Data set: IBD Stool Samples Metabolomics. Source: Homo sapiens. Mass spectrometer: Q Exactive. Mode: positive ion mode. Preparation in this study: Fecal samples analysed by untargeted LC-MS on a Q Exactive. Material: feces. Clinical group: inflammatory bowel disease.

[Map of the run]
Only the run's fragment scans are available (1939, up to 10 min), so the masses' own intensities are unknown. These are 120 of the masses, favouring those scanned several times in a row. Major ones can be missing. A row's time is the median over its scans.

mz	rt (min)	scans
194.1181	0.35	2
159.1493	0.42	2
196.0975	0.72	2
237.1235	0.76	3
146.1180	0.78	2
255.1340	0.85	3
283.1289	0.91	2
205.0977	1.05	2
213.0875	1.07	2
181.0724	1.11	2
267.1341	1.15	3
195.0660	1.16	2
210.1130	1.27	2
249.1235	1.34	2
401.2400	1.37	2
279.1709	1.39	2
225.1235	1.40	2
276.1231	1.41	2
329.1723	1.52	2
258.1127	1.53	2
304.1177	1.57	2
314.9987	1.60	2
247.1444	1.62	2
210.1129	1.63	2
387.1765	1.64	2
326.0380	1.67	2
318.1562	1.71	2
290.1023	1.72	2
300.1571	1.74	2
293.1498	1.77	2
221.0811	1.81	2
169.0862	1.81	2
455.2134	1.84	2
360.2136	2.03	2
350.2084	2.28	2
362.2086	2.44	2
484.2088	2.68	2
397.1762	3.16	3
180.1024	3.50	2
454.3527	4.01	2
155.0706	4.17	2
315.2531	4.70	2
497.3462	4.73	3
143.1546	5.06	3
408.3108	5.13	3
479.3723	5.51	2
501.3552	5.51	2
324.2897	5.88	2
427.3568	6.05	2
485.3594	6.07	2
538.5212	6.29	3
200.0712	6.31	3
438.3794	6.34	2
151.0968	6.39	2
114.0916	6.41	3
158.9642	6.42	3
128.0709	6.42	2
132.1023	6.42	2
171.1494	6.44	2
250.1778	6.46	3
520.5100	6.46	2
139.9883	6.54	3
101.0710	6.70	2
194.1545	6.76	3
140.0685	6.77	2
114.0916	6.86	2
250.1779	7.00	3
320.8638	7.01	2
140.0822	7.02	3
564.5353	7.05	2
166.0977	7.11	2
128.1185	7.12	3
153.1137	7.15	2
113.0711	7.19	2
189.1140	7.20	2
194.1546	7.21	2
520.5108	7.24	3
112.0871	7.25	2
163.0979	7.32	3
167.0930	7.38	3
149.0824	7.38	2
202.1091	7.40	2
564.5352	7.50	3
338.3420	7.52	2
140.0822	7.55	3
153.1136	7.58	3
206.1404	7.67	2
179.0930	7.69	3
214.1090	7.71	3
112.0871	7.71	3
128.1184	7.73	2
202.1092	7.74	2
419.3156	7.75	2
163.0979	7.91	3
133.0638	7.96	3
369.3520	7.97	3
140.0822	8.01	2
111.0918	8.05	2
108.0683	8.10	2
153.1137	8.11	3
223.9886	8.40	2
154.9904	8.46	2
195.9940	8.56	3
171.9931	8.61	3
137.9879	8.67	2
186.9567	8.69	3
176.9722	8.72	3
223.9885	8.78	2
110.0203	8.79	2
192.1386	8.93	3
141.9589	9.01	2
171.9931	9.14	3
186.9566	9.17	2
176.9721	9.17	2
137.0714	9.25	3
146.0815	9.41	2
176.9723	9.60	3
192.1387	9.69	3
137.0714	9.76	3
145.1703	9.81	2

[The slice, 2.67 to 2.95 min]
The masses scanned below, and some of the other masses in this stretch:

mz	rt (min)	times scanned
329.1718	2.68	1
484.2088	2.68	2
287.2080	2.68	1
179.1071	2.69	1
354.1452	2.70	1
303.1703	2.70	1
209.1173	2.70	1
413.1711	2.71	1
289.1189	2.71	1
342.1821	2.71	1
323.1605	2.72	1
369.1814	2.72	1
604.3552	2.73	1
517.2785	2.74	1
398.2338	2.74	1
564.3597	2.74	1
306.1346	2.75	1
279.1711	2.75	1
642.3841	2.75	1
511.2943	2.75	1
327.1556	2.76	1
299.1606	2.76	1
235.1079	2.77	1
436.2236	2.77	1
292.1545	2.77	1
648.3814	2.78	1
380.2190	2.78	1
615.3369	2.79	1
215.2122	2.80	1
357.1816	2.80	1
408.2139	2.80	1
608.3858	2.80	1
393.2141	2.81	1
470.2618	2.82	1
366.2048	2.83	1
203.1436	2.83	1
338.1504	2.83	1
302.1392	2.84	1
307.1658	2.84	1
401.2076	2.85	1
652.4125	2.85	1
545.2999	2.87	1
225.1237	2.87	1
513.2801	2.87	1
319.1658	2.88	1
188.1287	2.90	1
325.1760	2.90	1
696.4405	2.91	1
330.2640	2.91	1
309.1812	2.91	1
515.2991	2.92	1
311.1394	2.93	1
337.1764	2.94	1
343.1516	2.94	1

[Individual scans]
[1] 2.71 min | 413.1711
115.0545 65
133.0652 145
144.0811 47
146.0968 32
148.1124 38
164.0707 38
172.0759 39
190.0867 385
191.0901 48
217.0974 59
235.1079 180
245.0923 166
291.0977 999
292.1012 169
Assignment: Ion C22H25N2O6+, likely [M+H]+ of C22H24N2O6; structure open. (p = 0.97).
Candidates for C22H24N2O6 [M+H]+, with the chance of each: O=C(O)CN1C(=O)C(NC(CC(O)c2ccccc2)C(=O)O)CCc2ccccc21 (in silico), p=0.19; something else, p=0.81
Peaks: 291.0977: C14H15N2O5+; 245.0923: C13H13N2O3+; 235.1079: C12H15N2O3+; 217.0974: C12H13N2O2+; 190.0867: C11H12NO2+; 144.0811: C10H10N+; 133.0652: C9H9O+; 115.0545: C9H7+

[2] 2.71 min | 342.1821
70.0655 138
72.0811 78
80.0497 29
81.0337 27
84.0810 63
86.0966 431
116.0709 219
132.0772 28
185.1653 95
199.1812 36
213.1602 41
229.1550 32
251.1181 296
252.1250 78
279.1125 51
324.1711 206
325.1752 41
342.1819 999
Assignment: Tentative formulas, best first: C19H24N3O3+, score 0.88. Top candidate: [M+H]+ of C19H23N3O3. Assuming C19H24N3O3+: fragment formulas: 324.1711 C19H22N3O2+, 279.1125 C17H15N2O2+, 251.1181 C16H15N2O+, 132.0772 C4H10N3O2+, 116.0709 C5H10NO2+, 86.0966 C5H12N+, 84.0810 C5H10N+, 81.0337 C5H5O+, 80.0497 C5H6N+, 72.0811 C4H10N+, 70.0655 C4H8N+. Neutral losses: H2O to 324.1711, C3H9NO2 to 251.1181.

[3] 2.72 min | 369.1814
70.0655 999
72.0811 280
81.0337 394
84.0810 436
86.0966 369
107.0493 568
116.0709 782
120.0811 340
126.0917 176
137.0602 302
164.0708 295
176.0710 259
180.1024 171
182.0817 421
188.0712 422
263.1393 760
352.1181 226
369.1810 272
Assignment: Tentative composition C21H25N2O4+. (p = 0.75).
Candidates for C21H21NO4 [M+NH4]+, with the chance of each: CN1CCCCC1c1c(O)cc(O)c2c(=O)cc(-c3ccccc3)oc12, p=0.22; something else, p=0.78
Peaks: 369.1810: precursor; 263.1393: C14H19N2O3+; 188.0712: C11H10NO2+; 182.0817: C9H12NO3+; 180.1024: C10H14NO2+; 176.0710: C10H10NO2+; 164.0708: C9H10NO2+; 137.0602: C8H9O2+; 126.0917: C7H12NO+; 120.0811: C8H10N+; 116.0709: C5H10NO2+; 107.0493: C7H7O+; 86.0966: C5H12N+; 84.0810: C5H10N+; 81.0337: C5H5O+; 72.0811: C4H10N+; 70.0655: C4H8N+

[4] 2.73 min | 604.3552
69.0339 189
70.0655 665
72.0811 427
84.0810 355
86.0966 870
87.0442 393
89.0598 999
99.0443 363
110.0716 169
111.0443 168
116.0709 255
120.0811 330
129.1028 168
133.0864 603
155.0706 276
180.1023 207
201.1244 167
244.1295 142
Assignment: Tentative composition C26H54NO14+. (p = 0.81).
Peaks: 180.1023: C10H14NO2+; 155.0706: C8H11O3+; 133.0864: C6H13O3+; 111.0443: C6H7O2+; 99.0443: C5H7O2+; 89.0598: C4H9O2+; 87.0442: C4H7O2+; 69.0339: C4H5O+

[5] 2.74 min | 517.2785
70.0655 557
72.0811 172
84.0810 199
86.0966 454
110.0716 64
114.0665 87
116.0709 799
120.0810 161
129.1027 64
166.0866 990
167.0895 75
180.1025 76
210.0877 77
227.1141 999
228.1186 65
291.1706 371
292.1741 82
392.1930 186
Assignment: Small ions: 129.1027 C6H13N2O+, 120.0810 C8H10N+, 116.0709 C5H10NO2+, 114.0665 C4H8N3O+, 110.0716 C5H8N3+, 86.0966 C5H12N+, 84.0810 C5H10N+, 72.0811 C4H10N+, 70.0655 C4H8N+.

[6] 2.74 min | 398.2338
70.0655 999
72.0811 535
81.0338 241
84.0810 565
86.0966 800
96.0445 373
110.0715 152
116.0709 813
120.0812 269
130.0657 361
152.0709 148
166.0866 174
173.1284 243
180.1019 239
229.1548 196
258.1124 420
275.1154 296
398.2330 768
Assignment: Tentative formulas, best first: C24H32NO4+, score 0.53. Top candidate: [M+H]+ of C24H31NO4. Assuming C24H32NO4+: peaks explained: 258.1124 C15H16NO3+, 180.1019 C10H14NO2+, 166.0866 C9H12NO2+, 152.0709 C8H10NO2+, 130.0657 C9H8N+, 120.0812 C8H10N+, 116.0709 C5H10NO2+, 96.0445 C5H6NO+, 86.0966 C5H12N+, 84.0810 C5H10N+, 81.0338 C5H5O+, 72.0811 C4H10N+, 70.0655 C4H8N+.

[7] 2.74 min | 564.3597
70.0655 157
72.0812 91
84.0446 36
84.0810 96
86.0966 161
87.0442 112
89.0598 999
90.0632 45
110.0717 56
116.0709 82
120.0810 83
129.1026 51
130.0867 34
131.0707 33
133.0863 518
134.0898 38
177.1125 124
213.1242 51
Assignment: Likely dodecaethylene glycol, OCCOCCOCCOCCOCCOCCOCCOCCOCCOCCOCCOCCO (C24H50O13, [M+NH4]+). (p = 0.75).
Candidates for C24H50O13 [M+NH4]+, with the chance of each: dodecaethylene glycol, OCCOCCOCCOCCOCCOCCOCCOCCOCCOCCOCCOCCO, p=0.75; something else, p=0.25
Peaks: 177.1125: C8H17O4+; 133.0863: C6H13O3+; 89.0598: C4H9O2+; 87.0442: C4H7O2+

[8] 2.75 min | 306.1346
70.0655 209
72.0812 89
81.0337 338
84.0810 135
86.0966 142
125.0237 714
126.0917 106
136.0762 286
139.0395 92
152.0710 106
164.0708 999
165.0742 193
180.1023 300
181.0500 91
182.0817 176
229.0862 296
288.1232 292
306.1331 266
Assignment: Ion C16H20NO5+, likely [M+H]+ of C16H19NO5; structure open. (p = 0.81).
Peaks: 306.1331: precursor; 288.1232: C16H18NO4+; 229.0862: C14H13O3+; 182.0817: C9H12NO3+; 181.0500: C9H9O4+; 180.1023: C10H14NO2+; 164.0708: C9H10NO2+; 152.0710: C8H10NO2+; 139.0395: C7H7O3+; 136.0762: C8H10NO+; 126.0917: C7H12NO+; 125.0237: C6H5O3+; 86.0966: C5H12N+; 84.0810: C5H10N+; 81.0337: C5H5O+; 72.0812: C4H10N+; 70.0655: C4H8N+

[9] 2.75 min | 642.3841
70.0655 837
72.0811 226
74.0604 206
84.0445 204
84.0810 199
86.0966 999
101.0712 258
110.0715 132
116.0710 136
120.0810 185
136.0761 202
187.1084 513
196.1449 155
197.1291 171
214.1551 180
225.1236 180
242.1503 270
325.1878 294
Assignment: Ion C29H52N7O9+, likely [M+H]+ of C29H51N7O9; structure open. (p = 0.97).
Peaks: 242.1503: C11H20N3O3+; 225.1236: C11H17N2O3+; 214.1551: C10H20N3O2+; 197.1291: C10H17N2O2+; 196.1449: C10H18N3O+; 187.1084: C8H15N2O3+; 136.0761: C8H10NO+; 120.0810: C8H10N+; 116.0710: C5H10NO2+; 110.0715: C5H8N3+; 101.0712: C4H9N2O+; 86.0966: C5H12N+; 84.0810: C5H10N+; 84.0445: C4H6NO+; 74.0604: C3H8NO+; 72.0811: C4H10N+; 70.0655: C4H8N+

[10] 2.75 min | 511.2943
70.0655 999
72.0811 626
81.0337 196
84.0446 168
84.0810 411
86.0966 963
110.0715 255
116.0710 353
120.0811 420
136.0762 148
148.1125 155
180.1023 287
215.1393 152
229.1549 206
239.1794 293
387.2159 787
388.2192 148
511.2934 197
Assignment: Small ions: 148.1125 C10H14N+, 136.0762 C8H10NO+, 120.0811 C8H10N+, 116.0710 C5H10NO2+, 110.0715 C5H8N3+, 86.0966 C5H12N+, 84.0810 C5H10N+, 84.0446 C4H6NO+, 81.0337 C5H5O+, 72.0811 C4H10N+, 70.0655 C4H8N+.

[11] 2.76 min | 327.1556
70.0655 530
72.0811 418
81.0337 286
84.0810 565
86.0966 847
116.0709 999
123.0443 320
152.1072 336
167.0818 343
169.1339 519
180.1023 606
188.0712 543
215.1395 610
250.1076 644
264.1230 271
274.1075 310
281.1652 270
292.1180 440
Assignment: Tentative formulas, best first: C15H23N2O6+, score 0.50. Top candidate: [M+H]+ of C15H22N2O6. Assuming C15H23N2O6+: assigned product ions: 292.1180 C15H18NO5+, 274.1075 C15H16NO4+, 264.1230 C14H18NO4+, 250.1076 C13H16NO4+, 215.1395 C10H19N2O3+, 180.1023 C10H14NO2+, 169.1339 C9H17N2O+, 167.0818 C8H11N2O2+, 152.1072 C9H14NO+, 123.0443 C7H7O2+, 116.0709 C5H10NO2+, 86.0966 C5H12N+, 84.0810 C5H10N+, 81.0337 C5H5O+, 72.0811 C4H10N+, 70.0655 C4H8N+. Neutral losses: H2O + NH3 to 292.1180.

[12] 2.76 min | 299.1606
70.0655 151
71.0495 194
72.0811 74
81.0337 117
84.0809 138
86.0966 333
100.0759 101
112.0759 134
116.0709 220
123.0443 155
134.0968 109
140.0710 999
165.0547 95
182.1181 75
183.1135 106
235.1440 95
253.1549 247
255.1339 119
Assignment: Ion C14H23N2O5+, likely [M+H]+ of C14H22N2O5; structure open. (p = 0.93).
Peaks: 255.1339: C12H19N2O4+; 253.1549: C13H21N2O3+; 235.1440: C13H19N2O2+; 183.1135: C9H15N2O2+; 182.1181: C10H16NO2+; 165.0547: C9H9O3+; 140.0710: C7H10NO2+; 134.0968: C9H12N+; 123.0443: C7H7O2+; 116.0709: C5H10NO2+; 112.0759: C6H10NO+; 100.0759: C5H10NO+; 86.0966: C5H12N+; 84.0809: C5H10N+; 81.0337: C5H5O+; 72.0811: C4H10N+; 71.0495: C4H7O+; 70.0655: C4H8N+

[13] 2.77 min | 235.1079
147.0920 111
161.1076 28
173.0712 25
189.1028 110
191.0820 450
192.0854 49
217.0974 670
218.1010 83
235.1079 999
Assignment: Composition C12H15N2O3+; not identified further. (p = 1.00).
Peaks: 235.1079: precursor; 217.0974: C12H13N2O2+; 191.0820: C10H11N2O2+; 189.1028: C11H13N2O+; 161.1076: C10H13N2+; 147.0920: C9H11N2+

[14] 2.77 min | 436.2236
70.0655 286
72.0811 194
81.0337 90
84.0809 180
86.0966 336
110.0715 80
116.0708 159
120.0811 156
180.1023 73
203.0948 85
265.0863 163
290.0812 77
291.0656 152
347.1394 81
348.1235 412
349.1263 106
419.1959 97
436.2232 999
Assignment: Ion C25H30N3O4+, likely [M+H]+ of C25H29N3O4; structure open. (p = 0.87).
Candidates for C25H29N3O4 [M+H]+, with the chance of each: Cadabicine, O=C1C=Cc2ccc(O)c(c2)Oc2ccc(cc2)C=CC(=O)NCCCNCCCCN1, p=0.22; O=C1C=Cc2ccc(cc2)Oc2cc(ccc2O)C=CC(=O)NCCCNCCCCN1 (in silico), p=0.06; something else, p=0.72
Peaks: 436.2232: precursor; 419.1959: C25H27N2O4+; 348.1235: C21H18NO4+; 347.1394: C21H19N2O3+; 291.0656: C18H11O4+; 290.0812: C18H12NO3+; 265.0863: C17H13O3+; 203.0948: C12H13NO2+•; 180.1023: C10H14NO2+; 120.0811: C8H10N+; 116.0708: C5H10NO2+; 110.0715: C5H8N3+; 86.0966: C5H12N+; 84.0809: C5H10N+; 81.0337: C5H5O+; 72.0811: C4H10N+; 70.0655: C4H8N+

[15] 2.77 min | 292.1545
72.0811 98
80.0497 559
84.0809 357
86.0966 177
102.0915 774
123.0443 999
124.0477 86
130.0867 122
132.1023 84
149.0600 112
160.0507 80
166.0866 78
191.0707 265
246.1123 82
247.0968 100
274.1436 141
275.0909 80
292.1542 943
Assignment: Composition C16H22NO4+; not identified further. (p = 0.98).
Peaks: 292.1542: precursor; 274.1436: C16H20NO3+; 247.0968: C14H15O4+; 246.1123: C14H16NO3+; 191.0707: C11H11O3+; 166.0866: C9H12NO2+; 149.0600: C9H9O2+; 132.1023: C6H14NO2+; 130.0867: C6H12NO2+; 123.0443: C7H7O2+; 102.0915: C5H12NO+; 86.0966: C5H12N+; 84.0809: C5H10N+; 80.0497: C5H6N+; 72.0811: C4H10N+

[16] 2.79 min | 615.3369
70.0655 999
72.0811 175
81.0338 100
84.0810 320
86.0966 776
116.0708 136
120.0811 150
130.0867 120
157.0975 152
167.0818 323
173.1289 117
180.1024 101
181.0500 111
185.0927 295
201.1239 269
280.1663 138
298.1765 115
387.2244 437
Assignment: Ion C27H47N6O10+, likely [M+H]+ of C27H46N6O10; structure open. (p = 0.95). Likely class: Polypeptides.
Peaks: 298.1765: C14H24N3O4+; 280.1663: C14H22N3O3+; 201.1239: C9H17N2O3+; 185.0927: C8H13N2O3+; 181.0500: C9H9O4+; 180.1024: C10H14NO2+; 173.1289: C8H17N2O2+; 167.0818: C8H11N2O2+; 157.0975: C7H13N2O2+; 130.0867: C6H12NO2+; 120.0811: C8H10N+; 116.0708: C5H10NO2+; 86.0966: C5H12N+; 84.0810: C5H10N+; 81.0338: C5H5O+; 72.0811: C4H10N+; 70.0655: C4H8N+

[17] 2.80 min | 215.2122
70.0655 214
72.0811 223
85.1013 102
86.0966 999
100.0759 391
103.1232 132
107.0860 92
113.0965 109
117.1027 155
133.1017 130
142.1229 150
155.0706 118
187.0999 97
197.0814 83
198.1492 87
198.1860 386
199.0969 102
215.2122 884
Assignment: Tentative composition C12H27N2O+. The call may need more than this one scan. (p = 0.67).
Peaks: 215.2122: precursor; 198.1860: C12H24NO+; 142.1229: C8H16NO+; 117.1027: C5H13N2O+; 113.0965: C7H13O+; 107.0860: C8H11+; 103.1232: C5H15N2+; 100.0759: C5H10NO+; 86.0966: C5H12N+; 85.1013: C6H13+; 72.0811: C4H10N+; 70.0655: C4H8N+

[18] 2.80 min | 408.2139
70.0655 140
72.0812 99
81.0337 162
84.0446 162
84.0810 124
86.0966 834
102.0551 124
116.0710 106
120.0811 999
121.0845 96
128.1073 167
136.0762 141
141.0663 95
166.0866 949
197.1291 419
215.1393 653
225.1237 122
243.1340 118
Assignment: [M+H]+ of C20H29N3O6; a weak lead is Glu-Ile-Phe, CCC(C)C(NC(=O)C(N)CCC(=O)O)C(=O)NC(Cc1ccccc1)C(=O)O or something close to it. (p = 0.53). Likely class: Polypeptides.
Peaks: 243.1340: C11H19N2O4+; 225.1237: C11H17N2O3+; 215.1393: C10H19N2O3+; 197.1291: C10H17N2O2+; 166.0866: C9H12NO2+; 141.0663: C6H9N2O2+; 136.0762: C8H10NO+; 128.1073: C7H14NO+; 120.0811: C8H10N+; 116.0710: C5H10NO2+; 102.0551: C4H8NO2+; 86.0966: C5H12N+; 84.0810: C5H10N+; 84.0446: C4H6NO+; 81.0337: C5H5O+; 72.0812: C4H10N+; 70.0655: C4H8N+

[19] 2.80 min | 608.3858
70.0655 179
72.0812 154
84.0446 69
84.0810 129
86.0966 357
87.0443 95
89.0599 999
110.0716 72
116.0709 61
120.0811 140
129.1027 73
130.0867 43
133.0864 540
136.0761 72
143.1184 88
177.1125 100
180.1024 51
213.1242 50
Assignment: Tentative composition C26H58NO14+. (p = 0.78).
Peaks: 180.1024: C10H14NO2+; 177.1125: C8H17O4+; 133.0864: C6H13O3+; 89.0599: C4H9O2+; 87.0443: C4H7O2+

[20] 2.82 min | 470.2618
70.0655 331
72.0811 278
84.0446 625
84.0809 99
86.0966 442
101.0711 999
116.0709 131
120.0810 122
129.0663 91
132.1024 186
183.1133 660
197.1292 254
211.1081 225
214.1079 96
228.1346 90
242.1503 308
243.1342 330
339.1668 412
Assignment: Ion C21H36N5O7+, likely [M+H]+ of C21H35N5O7; structure open. (p = 0.95).
Peaks: 339.1668: C15H23N4O5+; 243.1342: C11H19N2O4+; 242.1503: C11H20N3O3+; 228.1346: C10H18N3O3+; 214.1079: C10H16NO4+; 211.1081: C10H15N2O3+; 197.1292: C10H17N2O2+; 183.1133: C9H15N2O2+; 132.1024: C6H14NO2+; 129.0663: C5H9N2O2+; 120.0810: C8H10N+; 116.0709: C5H10NO2+; 101.0711: C4H9N2O+; 86.0966: C5H12N+; 84.0809: C5H10N+; 84.0446: C4H6NO+; 72.0811: C4H10N+; 70.0655: C4H8N+

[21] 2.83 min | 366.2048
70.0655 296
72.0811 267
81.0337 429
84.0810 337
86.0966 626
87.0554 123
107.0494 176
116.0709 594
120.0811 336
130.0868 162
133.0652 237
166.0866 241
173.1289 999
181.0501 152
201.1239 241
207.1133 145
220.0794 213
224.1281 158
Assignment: [M+H]+ of C18H27N3O5; a weak lead is Leu-Ser-Phe, CC(C)CC(N)C(=O)NC(CO)C(=O)NC(Cc1ccccc1)C(=O)O or something close to it. (p = 0.51).
Peaks: 224.1281: C12H18NO3+; 207.1133: C11H15N2O2+; 201.1239: C9H17N2O3+; 181.0501: C9H9O4+; 173.1289: C8H17N2O2+; 166.0866: C9H12NO2+; 133.0652: C9H9O+; 130.0868: C6H12NO2+; 120.0811: C8H10N+; 116.0709: C5H10NO2+; 107.0494: C7H7O+; 87.0554: C3H7N2O+; 86.0966: C5H12N+; 84.0810: C5H10N+; 81.0337: C5H5O+; 72.0811: C4H10N+; 70.0655: C4H8N+

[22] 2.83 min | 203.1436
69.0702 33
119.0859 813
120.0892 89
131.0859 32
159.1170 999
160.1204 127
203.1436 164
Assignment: Composition C14H19O+; not identified further. (p = 0.99).
Peaks: 203.1436: precursor; 159.1170: C12H15+; 119.0859: C9H11+

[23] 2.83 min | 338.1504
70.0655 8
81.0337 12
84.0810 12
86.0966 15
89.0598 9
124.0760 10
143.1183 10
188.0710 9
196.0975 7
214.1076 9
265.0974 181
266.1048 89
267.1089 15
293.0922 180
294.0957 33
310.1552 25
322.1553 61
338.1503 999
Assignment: Likely Zolpidem carboxylic acid, Cc1ccc2nc(-c3ccc(C(=O)O)cc3)c(CC(=O)N(C)C)n2c1 (C19H19N3O3, [M+H]+). (p = 0.82).
Candidates for C19H19N3O3 [M+H]+, with the chance of each: Zolpidem carboxylic acid, Cc1ccc2nc(-c3ccc(C(=O)O)cc3)c(CC(=O)N(C)C)n2c1, p=0.82; Cc1ccc(-c2nc3ccc(C(=O)O)cn3c2CC(=O)N(C)C)cc1, p=0.09; something else, p=0.09
Peaks: 338.1503: precursor; 310.1552: C18H20N3O2+; 293.0922: C17H13N2O3+; 266.1048: C16H14N2O2+•; 265.0974: C16H13N2O2+; 188.0710: C11H10NO2+; 124.0760: C7H10NO+; 86.0966: C5H12N+; 84.0810: C5H10N+; 81.0337: C5H5O+; 70.0655: C4H8N+

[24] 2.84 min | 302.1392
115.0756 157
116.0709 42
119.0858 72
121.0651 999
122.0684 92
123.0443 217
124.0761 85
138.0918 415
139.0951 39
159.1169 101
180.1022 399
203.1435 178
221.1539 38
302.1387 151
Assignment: Tentatively Dihydro-N-Caffeoyltyramine, O=C(CCc1ccc(O)c(O)c1)NCCc1ccc(O)cc1 (C17H19NO4, [M+H]+). (p = 0.69).
Candidates for C17H19NO4 [M+H]+, with the chance of each: Dihydro-N-Caffeoyltyramine, O=C(CCc1ccc(O)c(O)c1)NCCc1ccc(O)cc1, p=0.69; something else, p=0.31
Peaks: 302.1387: precursor; 203.1435: C14H19O+; 180.1022: C10H14NO2+; 159.1169: C12H15+; 138.0918: C8H12NO+; 124.0761: C7H10NO+; 123.0443: C7H7O2+; 121.0651: C8H9O+; 119.0858: C9H11+; 116.0709: C5H10NO2+; 115.0756: C6H11O2+

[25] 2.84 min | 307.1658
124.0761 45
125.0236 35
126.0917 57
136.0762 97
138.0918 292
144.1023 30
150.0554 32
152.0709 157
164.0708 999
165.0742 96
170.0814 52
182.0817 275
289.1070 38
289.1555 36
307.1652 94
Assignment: Composition C16H23N2O4+; not identified further. (p = 0.99).
Peaks: 307.1652: precursor; 182.0817: C9H12NO3+; 170.0814: C8H12NO3+; 164.0708: C9H10NO2+; 152.0709: C8H10NO2+; 138.0918: C8H12NO+; 136.0762: C8H10NO+; 126.0917: C7H12NO+; 124.0761: C7H10NO+

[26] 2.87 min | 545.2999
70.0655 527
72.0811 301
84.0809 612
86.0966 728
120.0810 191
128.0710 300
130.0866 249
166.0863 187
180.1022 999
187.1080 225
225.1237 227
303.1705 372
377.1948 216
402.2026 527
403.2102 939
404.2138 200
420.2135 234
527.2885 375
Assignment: Neutral losses: H2O to 527.2885. Small ions: 130.0866 C6H12NO2+, 128.0710 C6H10NO2+, 120.0810 C8H10N+, 86.0966 C5H12N+, 84.0809 C5H10N+, 72.0811 C4H10N+, 70.0655 C4H8N+.

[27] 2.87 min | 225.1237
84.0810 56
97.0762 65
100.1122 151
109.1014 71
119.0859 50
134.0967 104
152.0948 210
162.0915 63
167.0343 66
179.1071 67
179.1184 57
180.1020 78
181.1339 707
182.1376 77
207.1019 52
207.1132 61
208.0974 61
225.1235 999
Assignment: Composition C11H17N2O3+; not identified further. A better scan would help confirm this. (p = 0.97).
Peaks: 225.1235: precursor; 208.0974: C11H14NO3+; 207.1132: C11H15N2O2+; 181.1339: C10H17N2O+; 180.1020: C10H14NO2+; 179.1184: C10H15N2O+; 162.0915: C10H12NO+; 152.0948: C8H12N2O+•; 134.0967: C9H12N+; 119.0859: C9H11+; 109.1014: C8H13+; 100.1122: C6H14N+; 97.0762: C5H9N2+; 84.0810: C5H10N+

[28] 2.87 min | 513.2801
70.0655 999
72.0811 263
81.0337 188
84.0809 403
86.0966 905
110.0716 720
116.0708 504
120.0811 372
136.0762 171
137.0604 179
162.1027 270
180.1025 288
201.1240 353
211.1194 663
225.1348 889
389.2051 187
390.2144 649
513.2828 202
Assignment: Small ions: 162.1027 C9H12N3+, 137.0604 C8H9O2+, 136.0762 C8H10NO+, 120.0811 C8H10N+, 116.0708 C5H10NO2+, 110.0716 C5H8N3+, 86.0966 C5H12N+, 84.0809 C5H10N+, 81.0337 C5H5O+, 72.0811 C4H10N+, 70.0655 C4H8N+.

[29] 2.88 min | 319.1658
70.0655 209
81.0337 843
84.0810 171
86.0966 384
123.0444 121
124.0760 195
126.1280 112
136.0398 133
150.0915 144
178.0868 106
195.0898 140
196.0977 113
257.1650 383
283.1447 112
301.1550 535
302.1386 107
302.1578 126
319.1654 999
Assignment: Elutes with scan 24, and together they fit one molecule, C17H19NO4, as [M+H]+ there and [M+NH4]+ here. The ion is then C17H23N2O4+.
Peaks: 319.1654: precursor; 302.1386: C17H20NO4+; 301.1550: C17H21N2O3+; 283.1447: C17H19N2O2+; 257.1650: C16H21N2O+; 196.0977: C10H14NO3+; 195.0898: C10H13NO3+•; 178.0868: C10H12NO2+; 150.0915: C9H12NO+; 136.0398: C7H6NO2+; 126.1280: C8H16N+; 124.0760: C7H10NO+; 123.0444: C7H7O2+; 86.0966: C5H12N+; 84.0810: C5H10N+; 81.0337: C5H5O+; 70.0655: C4H8N+

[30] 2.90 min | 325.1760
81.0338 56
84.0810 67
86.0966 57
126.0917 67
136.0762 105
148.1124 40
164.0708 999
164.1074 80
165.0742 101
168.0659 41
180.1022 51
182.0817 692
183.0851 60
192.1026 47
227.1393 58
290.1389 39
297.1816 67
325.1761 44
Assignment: Tentative composition C16H25N2O5+. Another ion of the same compound would help confirm this. (p = 0.70).
Peaks: 325.1761: precursor; 297.1816: C15H25N2O4+; 227.1393: C11H19N2O3+; 192.1026: C11H14NO2+; 182.0817: C9H12NO3+; 180.1022: C10H14NO2+; 168.0659: C8H10NO3+; 164.1074: C10H14NO+; 164.0708: C9H10NO2+; 136.0762: C8H10NO+; 126.0917: C7H12NO+; 86.0966: C5H12N+; 84.0810: C5H10N+; 81.0338: C5H5O+

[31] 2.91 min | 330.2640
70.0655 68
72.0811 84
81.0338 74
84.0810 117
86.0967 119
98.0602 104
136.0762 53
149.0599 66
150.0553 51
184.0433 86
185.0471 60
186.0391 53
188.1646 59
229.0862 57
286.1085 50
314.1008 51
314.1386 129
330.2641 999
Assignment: Tentative composition C18H36NO4+. The call may need more than this one scan. (p = 0.53).
Peaks: 330.2641: precursor; 188.1646: C10H22NO2+; 149.0599: C9H9O2+; 136.0762: C8H10NO+; 98.0602: C5H8NO+; 86.0967: C5H12N+; 84.0810: C5H10N+; 81.0338: C5H5O+; 72.0811: C4H10N+; 70.0655: C4H8N+

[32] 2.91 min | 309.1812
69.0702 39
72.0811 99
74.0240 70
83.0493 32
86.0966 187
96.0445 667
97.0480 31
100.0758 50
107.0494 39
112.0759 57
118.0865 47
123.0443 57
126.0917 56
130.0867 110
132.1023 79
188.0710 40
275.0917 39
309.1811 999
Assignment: Tentative composition C16H25N2O4+. (p = 0.71). Likely class: Carboxylic acids and derivatives.
Peaks: 309.1811: precursor; 132.1023: C6H14NO2+; 130.0867: C6H12NO2+; 126.0917: C7H12NO+; 123.0443: C7H7O2+; 118.0865: C5H12NO2+; 112.0759: C6H10NO+; 107.0494: C7H7O+; 100.0758: C5H10NO+; 96.0445: C5H6NO+; 86.0966: C5H12N+; 83.0493: C5H7O+; 74.0240: C2H4NO2+; 72.0811: C4H10N+; 69.0702: C5H9+

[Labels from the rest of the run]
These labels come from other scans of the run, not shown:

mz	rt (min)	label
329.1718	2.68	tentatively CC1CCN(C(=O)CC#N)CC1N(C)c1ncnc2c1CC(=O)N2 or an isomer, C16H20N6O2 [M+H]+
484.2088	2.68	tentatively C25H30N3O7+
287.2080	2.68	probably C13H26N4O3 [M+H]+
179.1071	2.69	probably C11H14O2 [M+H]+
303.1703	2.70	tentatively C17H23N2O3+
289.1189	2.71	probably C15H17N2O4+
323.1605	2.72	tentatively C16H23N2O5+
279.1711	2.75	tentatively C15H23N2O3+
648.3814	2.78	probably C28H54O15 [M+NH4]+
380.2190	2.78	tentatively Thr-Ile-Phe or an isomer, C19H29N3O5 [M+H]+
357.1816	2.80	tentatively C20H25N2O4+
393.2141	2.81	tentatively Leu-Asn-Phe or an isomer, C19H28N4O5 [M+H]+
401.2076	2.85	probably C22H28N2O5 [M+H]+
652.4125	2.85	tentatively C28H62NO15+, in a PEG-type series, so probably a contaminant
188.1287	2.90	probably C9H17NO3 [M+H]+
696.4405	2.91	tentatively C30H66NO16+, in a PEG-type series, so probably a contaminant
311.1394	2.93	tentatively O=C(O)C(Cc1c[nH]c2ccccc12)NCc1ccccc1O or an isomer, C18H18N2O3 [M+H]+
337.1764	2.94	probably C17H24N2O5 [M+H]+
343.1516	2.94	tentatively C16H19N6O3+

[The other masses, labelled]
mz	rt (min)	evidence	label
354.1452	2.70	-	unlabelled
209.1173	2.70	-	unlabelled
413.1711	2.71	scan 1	probably C22H24N2O6 [M+H]+
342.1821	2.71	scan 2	unlabelled
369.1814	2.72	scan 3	tentatively C21H25N2O4+
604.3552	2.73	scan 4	tentatively C26H54NO14+
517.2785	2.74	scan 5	unlabelled
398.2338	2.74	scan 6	unlabelled
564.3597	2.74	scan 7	likely dodecaethylene glycol, C24H50O13 [M+NH4]+, usually a lab contaminant
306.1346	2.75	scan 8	probably C16H19NO5 [M+H]+
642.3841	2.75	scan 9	probably C29H51N7O9 [M+H]+
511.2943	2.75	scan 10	unlabelled
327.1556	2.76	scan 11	unlabelled
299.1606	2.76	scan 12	probably C14H22N2O5 [M+H]+
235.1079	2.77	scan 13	C12H15N2O3+
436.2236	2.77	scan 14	probably C25H29N3O4 [M+H]+
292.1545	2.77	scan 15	C16H22NO4+
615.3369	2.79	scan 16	probably C27H46N6O10 [M+H]+
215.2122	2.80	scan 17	tentatively C12H27N2O+
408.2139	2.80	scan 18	tentatively Glu-Ile-Phe or an isomer, C20H29N3O6 [M+H]+
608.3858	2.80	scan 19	tentatively C26H58NO14+, in a PEG-type series, so probably a contaminant
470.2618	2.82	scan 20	probably C21H35N5O7 [M+H]+
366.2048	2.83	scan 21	tentatively Leu-Ser-Phe or an isomer, C18H27N3O5 [M+H]+
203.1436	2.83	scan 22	C14H19O+
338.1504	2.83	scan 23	likely Zolpidem carboxylic acid, C19H19N3O3 [M+H]+
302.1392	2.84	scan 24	tentatively Dihydro-N-Caffeoyltyramine, C17H19NO4 [M+H]+
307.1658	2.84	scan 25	C16H23N2O4+
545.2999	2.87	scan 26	unlabelled
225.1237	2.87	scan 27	probably C11H17N2O3+
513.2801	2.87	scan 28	unlabelled
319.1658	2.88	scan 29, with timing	probably [M+NH4]+ of the molecule that gives 302.1392 (tentatively Dihydro-N-Caffeoyltyramine)
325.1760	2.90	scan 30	tentatively C16H25N2O5+
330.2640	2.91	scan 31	tentatively C18H36NO4+
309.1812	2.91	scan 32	tentatively C16H25N2O4+
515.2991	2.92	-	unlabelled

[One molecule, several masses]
- At 2.84 min, 2 masses probably come from one molecule, tentatively Dihydro-N-Caffeoyltyramine (C17H19NO4): 302.1392 [M+H]+ and 319.1658 [M+NH4]+.